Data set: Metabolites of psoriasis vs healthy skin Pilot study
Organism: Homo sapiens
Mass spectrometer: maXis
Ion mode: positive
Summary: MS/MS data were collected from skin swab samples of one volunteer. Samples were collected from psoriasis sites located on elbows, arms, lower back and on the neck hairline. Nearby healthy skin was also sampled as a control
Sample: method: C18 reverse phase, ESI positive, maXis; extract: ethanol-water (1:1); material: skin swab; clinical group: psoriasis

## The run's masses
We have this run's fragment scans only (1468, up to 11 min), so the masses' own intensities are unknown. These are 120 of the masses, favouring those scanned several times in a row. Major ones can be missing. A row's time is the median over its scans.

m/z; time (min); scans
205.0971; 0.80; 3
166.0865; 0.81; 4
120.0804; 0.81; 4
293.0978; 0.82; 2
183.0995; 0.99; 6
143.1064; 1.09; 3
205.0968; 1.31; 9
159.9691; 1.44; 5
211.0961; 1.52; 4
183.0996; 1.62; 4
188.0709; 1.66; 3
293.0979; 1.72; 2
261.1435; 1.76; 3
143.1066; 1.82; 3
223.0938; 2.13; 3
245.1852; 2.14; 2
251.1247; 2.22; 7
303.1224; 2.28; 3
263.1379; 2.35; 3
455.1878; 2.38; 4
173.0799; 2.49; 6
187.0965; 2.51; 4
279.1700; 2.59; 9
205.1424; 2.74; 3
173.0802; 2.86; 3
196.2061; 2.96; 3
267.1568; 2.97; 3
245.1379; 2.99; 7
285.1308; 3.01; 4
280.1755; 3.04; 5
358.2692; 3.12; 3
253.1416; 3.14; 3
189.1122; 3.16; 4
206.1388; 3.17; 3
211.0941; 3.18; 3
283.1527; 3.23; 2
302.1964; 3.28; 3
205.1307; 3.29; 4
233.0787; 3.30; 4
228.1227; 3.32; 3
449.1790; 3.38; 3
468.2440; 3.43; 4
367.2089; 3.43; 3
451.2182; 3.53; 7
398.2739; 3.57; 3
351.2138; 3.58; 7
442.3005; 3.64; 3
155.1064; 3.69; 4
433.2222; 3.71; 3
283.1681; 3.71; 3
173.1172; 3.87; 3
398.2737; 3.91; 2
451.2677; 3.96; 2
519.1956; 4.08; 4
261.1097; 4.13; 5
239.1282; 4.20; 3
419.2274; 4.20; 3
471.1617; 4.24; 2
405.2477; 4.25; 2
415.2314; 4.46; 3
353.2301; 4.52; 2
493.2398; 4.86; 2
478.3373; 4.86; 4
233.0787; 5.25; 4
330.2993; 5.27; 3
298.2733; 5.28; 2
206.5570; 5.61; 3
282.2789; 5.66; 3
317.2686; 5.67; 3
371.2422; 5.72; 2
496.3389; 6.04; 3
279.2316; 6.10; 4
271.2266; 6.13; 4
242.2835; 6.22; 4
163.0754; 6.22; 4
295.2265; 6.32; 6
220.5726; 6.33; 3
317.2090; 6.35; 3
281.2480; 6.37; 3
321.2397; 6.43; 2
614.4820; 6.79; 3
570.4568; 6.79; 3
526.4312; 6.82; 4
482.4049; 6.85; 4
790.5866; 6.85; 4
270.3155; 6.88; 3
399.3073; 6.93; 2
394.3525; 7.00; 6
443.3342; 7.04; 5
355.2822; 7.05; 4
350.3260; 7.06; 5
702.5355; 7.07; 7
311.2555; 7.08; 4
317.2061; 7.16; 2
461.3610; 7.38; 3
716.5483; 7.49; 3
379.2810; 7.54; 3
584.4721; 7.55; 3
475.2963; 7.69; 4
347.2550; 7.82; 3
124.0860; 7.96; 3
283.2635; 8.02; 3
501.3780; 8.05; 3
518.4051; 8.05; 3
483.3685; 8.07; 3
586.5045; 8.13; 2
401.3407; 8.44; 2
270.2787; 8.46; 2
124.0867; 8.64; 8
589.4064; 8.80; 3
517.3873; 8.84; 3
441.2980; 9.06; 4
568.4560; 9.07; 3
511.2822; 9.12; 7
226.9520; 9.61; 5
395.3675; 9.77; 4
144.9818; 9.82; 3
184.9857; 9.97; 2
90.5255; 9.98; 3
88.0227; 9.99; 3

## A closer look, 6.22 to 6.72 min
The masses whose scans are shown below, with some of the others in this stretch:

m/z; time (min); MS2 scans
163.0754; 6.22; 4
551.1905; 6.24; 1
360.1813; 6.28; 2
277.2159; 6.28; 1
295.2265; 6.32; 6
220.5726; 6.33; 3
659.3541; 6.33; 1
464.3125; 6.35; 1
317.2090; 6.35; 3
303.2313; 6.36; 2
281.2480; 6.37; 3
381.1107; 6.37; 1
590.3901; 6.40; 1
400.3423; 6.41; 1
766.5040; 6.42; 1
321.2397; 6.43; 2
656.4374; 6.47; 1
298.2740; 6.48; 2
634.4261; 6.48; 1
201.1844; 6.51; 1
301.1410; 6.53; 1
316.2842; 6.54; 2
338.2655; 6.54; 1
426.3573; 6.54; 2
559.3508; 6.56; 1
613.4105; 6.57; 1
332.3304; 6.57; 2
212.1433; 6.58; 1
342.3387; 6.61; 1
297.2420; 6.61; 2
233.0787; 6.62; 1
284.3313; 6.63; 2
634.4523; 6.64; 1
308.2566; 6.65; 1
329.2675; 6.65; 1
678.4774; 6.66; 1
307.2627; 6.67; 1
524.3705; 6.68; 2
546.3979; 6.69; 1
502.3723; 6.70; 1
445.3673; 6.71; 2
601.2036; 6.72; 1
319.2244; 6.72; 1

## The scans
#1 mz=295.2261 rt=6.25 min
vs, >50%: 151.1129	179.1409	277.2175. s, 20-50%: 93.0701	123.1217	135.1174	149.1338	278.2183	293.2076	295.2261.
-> Composition C18H31O3+; not identified further. A better scan would help confirm this. Much of the strong signal is not assigned to this ion.

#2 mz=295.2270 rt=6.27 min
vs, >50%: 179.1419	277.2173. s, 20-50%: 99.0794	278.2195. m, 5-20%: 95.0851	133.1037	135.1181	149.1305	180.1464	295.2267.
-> Composition C18H31O3+; not identified further. A better scan would help confirm this.

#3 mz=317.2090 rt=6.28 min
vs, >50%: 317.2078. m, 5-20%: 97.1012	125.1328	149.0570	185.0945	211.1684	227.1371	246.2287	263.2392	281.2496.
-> Composition C18H30NaO3+; not identified further. Another ion of the same compound would help confirm this.

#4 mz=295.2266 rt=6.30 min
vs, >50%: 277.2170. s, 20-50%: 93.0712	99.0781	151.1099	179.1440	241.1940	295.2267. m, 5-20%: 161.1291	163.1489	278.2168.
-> Composition C18H31O3+; not identified further. Much of the strong signal is not assigned to this ion.

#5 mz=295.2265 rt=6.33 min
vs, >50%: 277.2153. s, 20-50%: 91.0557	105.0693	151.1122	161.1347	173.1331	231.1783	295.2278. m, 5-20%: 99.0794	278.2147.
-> Composition C18H31O3+; not identified further. Much of the strong signal is not assigned to this ion.

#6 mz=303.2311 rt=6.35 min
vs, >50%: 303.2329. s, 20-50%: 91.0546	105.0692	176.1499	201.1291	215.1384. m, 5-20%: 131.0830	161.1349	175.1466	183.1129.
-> Low-mass fragments fit 105.0692 C8H9+, 91.0546 C7H7+. Commonly read as 91.0546 (benzyl or tropylium), though other structures fit.

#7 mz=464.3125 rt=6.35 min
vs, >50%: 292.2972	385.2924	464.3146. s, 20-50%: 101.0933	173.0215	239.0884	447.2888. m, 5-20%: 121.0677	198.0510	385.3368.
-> Unknown.

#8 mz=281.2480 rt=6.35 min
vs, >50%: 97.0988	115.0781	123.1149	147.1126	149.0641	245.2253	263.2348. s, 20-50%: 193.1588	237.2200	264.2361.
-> Composition C18H33O2+; not identified further. Much of the strong signal is not assigned to this ion.

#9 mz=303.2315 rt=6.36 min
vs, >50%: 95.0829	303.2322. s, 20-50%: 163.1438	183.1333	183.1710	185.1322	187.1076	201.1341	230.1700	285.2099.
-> Tentative composition C20H31O2+. A better scan would help confirm this. Much of the strong signal is not assigned to this ion.

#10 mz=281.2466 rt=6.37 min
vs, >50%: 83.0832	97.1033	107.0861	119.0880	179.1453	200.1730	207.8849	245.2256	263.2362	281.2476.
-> Composition C18H33O2+; not identified further. A better scan would help confirm this. Much of the strong signal is not assigned to this ion.

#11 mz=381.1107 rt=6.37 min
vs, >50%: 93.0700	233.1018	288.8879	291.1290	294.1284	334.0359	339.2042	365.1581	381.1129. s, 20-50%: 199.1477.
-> Low-mass fragments fit 93.0700 C7H9+.

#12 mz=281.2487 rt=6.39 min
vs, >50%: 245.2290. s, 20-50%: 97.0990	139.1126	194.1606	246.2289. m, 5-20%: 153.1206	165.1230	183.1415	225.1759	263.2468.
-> Composition C18H33O2+; not identified further. A better scan would help confirm this. Much of the strong signal is not assigned to this ion.

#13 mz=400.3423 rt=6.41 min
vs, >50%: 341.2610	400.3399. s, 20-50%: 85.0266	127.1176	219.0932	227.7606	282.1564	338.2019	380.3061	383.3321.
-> Tentative composition C23H46NO4+. Much of the strong signal is not assigned to this ion.

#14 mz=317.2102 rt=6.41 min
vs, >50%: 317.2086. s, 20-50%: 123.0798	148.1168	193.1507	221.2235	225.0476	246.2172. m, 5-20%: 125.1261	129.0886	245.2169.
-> Tentative composition C18H30NaO3+. Another ion of the same compound would help confirm this. Much of the strong signal is not assigned to this ion.

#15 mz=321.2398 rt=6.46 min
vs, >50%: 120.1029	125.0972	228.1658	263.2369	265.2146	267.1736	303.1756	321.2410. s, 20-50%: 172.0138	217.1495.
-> Tentative composition C18H34NaO3+. Another ion of the same compound would help confirm this. Much of the strong signal is not assigned to this ion.

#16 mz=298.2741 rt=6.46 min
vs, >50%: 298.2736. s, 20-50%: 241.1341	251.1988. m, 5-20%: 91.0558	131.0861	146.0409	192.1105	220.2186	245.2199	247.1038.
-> Tentative composition C18H36NO2+. Much of the strong signal is not assigned to this ion.

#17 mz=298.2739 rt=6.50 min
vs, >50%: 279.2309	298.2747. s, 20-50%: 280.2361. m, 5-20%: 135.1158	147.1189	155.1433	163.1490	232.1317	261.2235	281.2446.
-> Tentative composition C18H36NO2+.

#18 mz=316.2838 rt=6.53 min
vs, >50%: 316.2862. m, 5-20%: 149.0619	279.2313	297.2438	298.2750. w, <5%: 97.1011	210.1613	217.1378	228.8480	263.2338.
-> Composition C18H38NO3+; not identified further. A better scan would help confirm this.

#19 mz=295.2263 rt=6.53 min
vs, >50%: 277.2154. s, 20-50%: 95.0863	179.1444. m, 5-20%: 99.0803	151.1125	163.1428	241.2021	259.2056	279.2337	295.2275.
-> Composition C18H31O3+; not identified further. Estimated probability 0.98.
Peaks: 95.0863 = C7H11+; 99.0803 = C6H11O+; 151.1125 = C10H15O+; 259.2056 = C18H27O+; 277.2154 = C18H29O2+; 295.2275 = C18H31O3+ precursor

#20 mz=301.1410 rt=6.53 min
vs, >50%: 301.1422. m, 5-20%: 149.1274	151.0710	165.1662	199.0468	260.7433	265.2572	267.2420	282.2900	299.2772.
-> Composition C16H22NaO4+; not identified further. Another ion of the same compound would help confirm this.

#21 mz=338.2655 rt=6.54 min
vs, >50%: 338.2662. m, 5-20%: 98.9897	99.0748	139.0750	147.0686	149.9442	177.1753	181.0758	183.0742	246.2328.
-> Composition C18H37NNaO3+; not identified further. Another ion of the same compound would help confirm this.

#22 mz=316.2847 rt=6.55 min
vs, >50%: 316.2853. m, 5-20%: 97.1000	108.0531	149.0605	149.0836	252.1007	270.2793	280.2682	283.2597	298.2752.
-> Composition C18H38NO3+; not identified further.

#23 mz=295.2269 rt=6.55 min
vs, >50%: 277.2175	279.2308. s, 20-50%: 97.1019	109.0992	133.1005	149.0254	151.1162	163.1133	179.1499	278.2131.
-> Composition C18H31O3+; not identified further. Much of the strong signal is not assigned to this ion.

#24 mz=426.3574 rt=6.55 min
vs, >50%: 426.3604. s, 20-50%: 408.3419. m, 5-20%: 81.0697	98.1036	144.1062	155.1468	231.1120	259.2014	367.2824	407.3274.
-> Neutral losses: C3H9N to 367.2824. Low-mass fragments fit 81.0697 C6H9+.

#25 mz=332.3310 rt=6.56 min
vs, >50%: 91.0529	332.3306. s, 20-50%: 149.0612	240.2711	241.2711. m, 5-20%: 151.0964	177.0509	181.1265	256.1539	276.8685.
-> Tentative composition C23H42N+. Much of the strong signal is not assigned to this ion.

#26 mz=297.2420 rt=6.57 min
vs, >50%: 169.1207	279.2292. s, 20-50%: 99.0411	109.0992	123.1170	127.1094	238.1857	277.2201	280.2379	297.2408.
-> Composition C18H33O3+; not identified further. A better scan would help confirm this. Much of the strong signal is not assigned to this ion.

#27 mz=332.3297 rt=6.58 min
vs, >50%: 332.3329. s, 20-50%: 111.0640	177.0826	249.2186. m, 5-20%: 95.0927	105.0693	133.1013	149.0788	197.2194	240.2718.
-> Low-mass fragments fit 133.1013 C10H13+, 105.0693 C8H9+.

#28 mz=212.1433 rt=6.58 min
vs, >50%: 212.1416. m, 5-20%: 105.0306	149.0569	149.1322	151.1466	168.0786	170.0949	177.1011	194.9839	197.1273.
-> Neutral losses: C3H6 to 170.0949.

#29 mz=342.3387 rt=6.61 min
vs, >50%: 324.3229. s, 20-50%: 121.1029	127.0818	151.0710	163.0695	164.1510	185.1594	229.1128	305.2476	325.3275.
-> Composition C21H44NO2+; not identified further. A better scan would help confirm this. Much of the strong signal is not assigned to this ion.

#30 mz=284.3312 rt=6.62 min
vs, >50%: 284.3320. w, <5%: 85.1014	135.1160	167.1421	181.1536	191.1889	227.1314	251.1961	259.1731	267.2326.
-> Tentative composition C19H42N+.

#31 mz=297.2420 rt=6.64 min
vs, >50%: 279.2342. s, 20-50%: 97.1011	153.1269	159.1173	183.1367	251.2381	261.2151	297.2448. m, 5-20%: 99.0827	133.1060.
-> Tentative composition C18H33O3+.

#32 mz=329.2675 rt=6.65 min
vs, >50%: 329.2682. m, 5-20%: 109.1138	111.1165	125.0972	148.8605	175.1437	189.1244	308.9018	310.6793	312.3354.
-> Low-mass fragments fit 111.1165 C8H15+.

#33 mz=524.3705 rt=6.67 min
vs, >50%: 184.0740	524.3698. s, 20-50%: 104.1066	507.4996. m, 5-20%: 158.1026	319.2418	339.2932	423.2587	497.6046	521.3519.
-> Lipid: LPC 18:0 (C26H54NO7P, [M+H]+).
Peaks: 104.1066 = C5H14NO+; 184.0740 = C5H15NO4P+; 339.2932 = C24H37N+•; 524.3698 = C26H55NO7P+ precursor

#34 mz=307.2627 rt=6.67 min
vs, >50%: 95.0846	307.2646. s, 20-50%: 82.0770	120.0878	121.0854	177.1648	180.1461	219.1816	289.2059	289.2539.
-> Tentative composition C20H35O2+.

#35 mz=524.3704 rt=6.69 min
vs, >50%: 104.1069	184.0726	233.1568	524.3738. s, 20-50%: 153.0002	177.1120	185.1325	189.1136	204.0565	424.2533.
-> [M+H]+ of LPC 18:0, C26H54NO7P (rule-based lipid annotation).
Peaks: 104.1069 = C5H14NO+; 184.0726 = C5H15NO4P+; 185.1325 = C14H17+; 524.3738 = C26H55NO7P+ precursor

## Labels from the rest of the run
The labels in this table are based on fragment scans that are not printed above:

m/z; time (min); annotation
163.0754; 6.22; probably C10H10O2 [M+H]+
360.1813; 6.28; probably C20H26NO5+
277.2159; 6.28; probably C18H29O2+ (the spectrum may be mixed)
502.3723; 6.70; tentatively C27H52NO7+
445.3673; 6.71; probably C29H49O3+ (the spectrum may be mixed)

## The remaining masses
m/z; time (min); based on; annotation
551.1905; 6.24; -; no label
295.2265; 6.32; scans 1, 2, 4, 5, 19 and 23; probably C18H31O3+ (the spectrum may be mixed)
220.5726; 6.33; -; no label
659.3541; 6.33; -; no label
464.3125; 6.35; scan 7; no label
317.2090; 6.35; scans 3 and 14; probably C18H30NaO3+
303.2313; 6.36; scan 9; tentatively C20H31O2+ (the spectrum may be mixed)
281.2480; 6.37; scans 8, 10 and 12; probably C18H33O2+ (the spectrum may be mixed)
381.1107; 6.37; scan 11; no label
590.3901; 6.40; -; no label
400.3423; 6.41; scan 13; tentatively C23H46NO4+ (the spectrum may be mixed)
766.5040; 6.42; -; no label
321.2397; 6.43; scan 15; tentatively C18H34NaO3+ (the spectrum may be mixed)
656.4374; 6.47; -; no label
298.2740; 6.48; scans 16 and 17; tentatively C18H36NO2+ (the spectrum may be mixed)
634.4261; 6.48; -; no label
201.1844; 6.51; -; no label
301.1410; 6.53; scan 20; probably C16H22NaO4+
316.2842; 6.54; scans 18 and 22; probably C18H38NO3+
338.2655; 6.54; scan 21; probably C18H37NNaO3+
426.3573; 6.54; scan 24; no label
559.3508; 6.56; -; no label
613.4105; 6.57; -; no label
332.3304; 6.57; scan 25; tentatively C23H42N+ (the spectrum may be mixed)
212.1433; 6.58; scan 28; no label
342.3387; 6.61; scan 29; probably C21H44NO2+ (the spectrum may be mixed)
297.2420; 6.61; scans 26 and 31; probably C18H33O3+ (the spectrum may be mixed)
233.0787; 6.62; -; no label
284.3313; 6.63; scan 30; tentatively C19H42N+
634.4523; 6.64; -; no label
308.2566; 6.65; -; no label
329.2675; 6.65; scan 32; no label
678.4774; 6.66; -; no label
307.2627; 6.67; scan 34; tentatively C20H35O2+
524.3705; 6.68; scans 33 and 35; LPC 18:0, C26H54NO7P [M+H]+
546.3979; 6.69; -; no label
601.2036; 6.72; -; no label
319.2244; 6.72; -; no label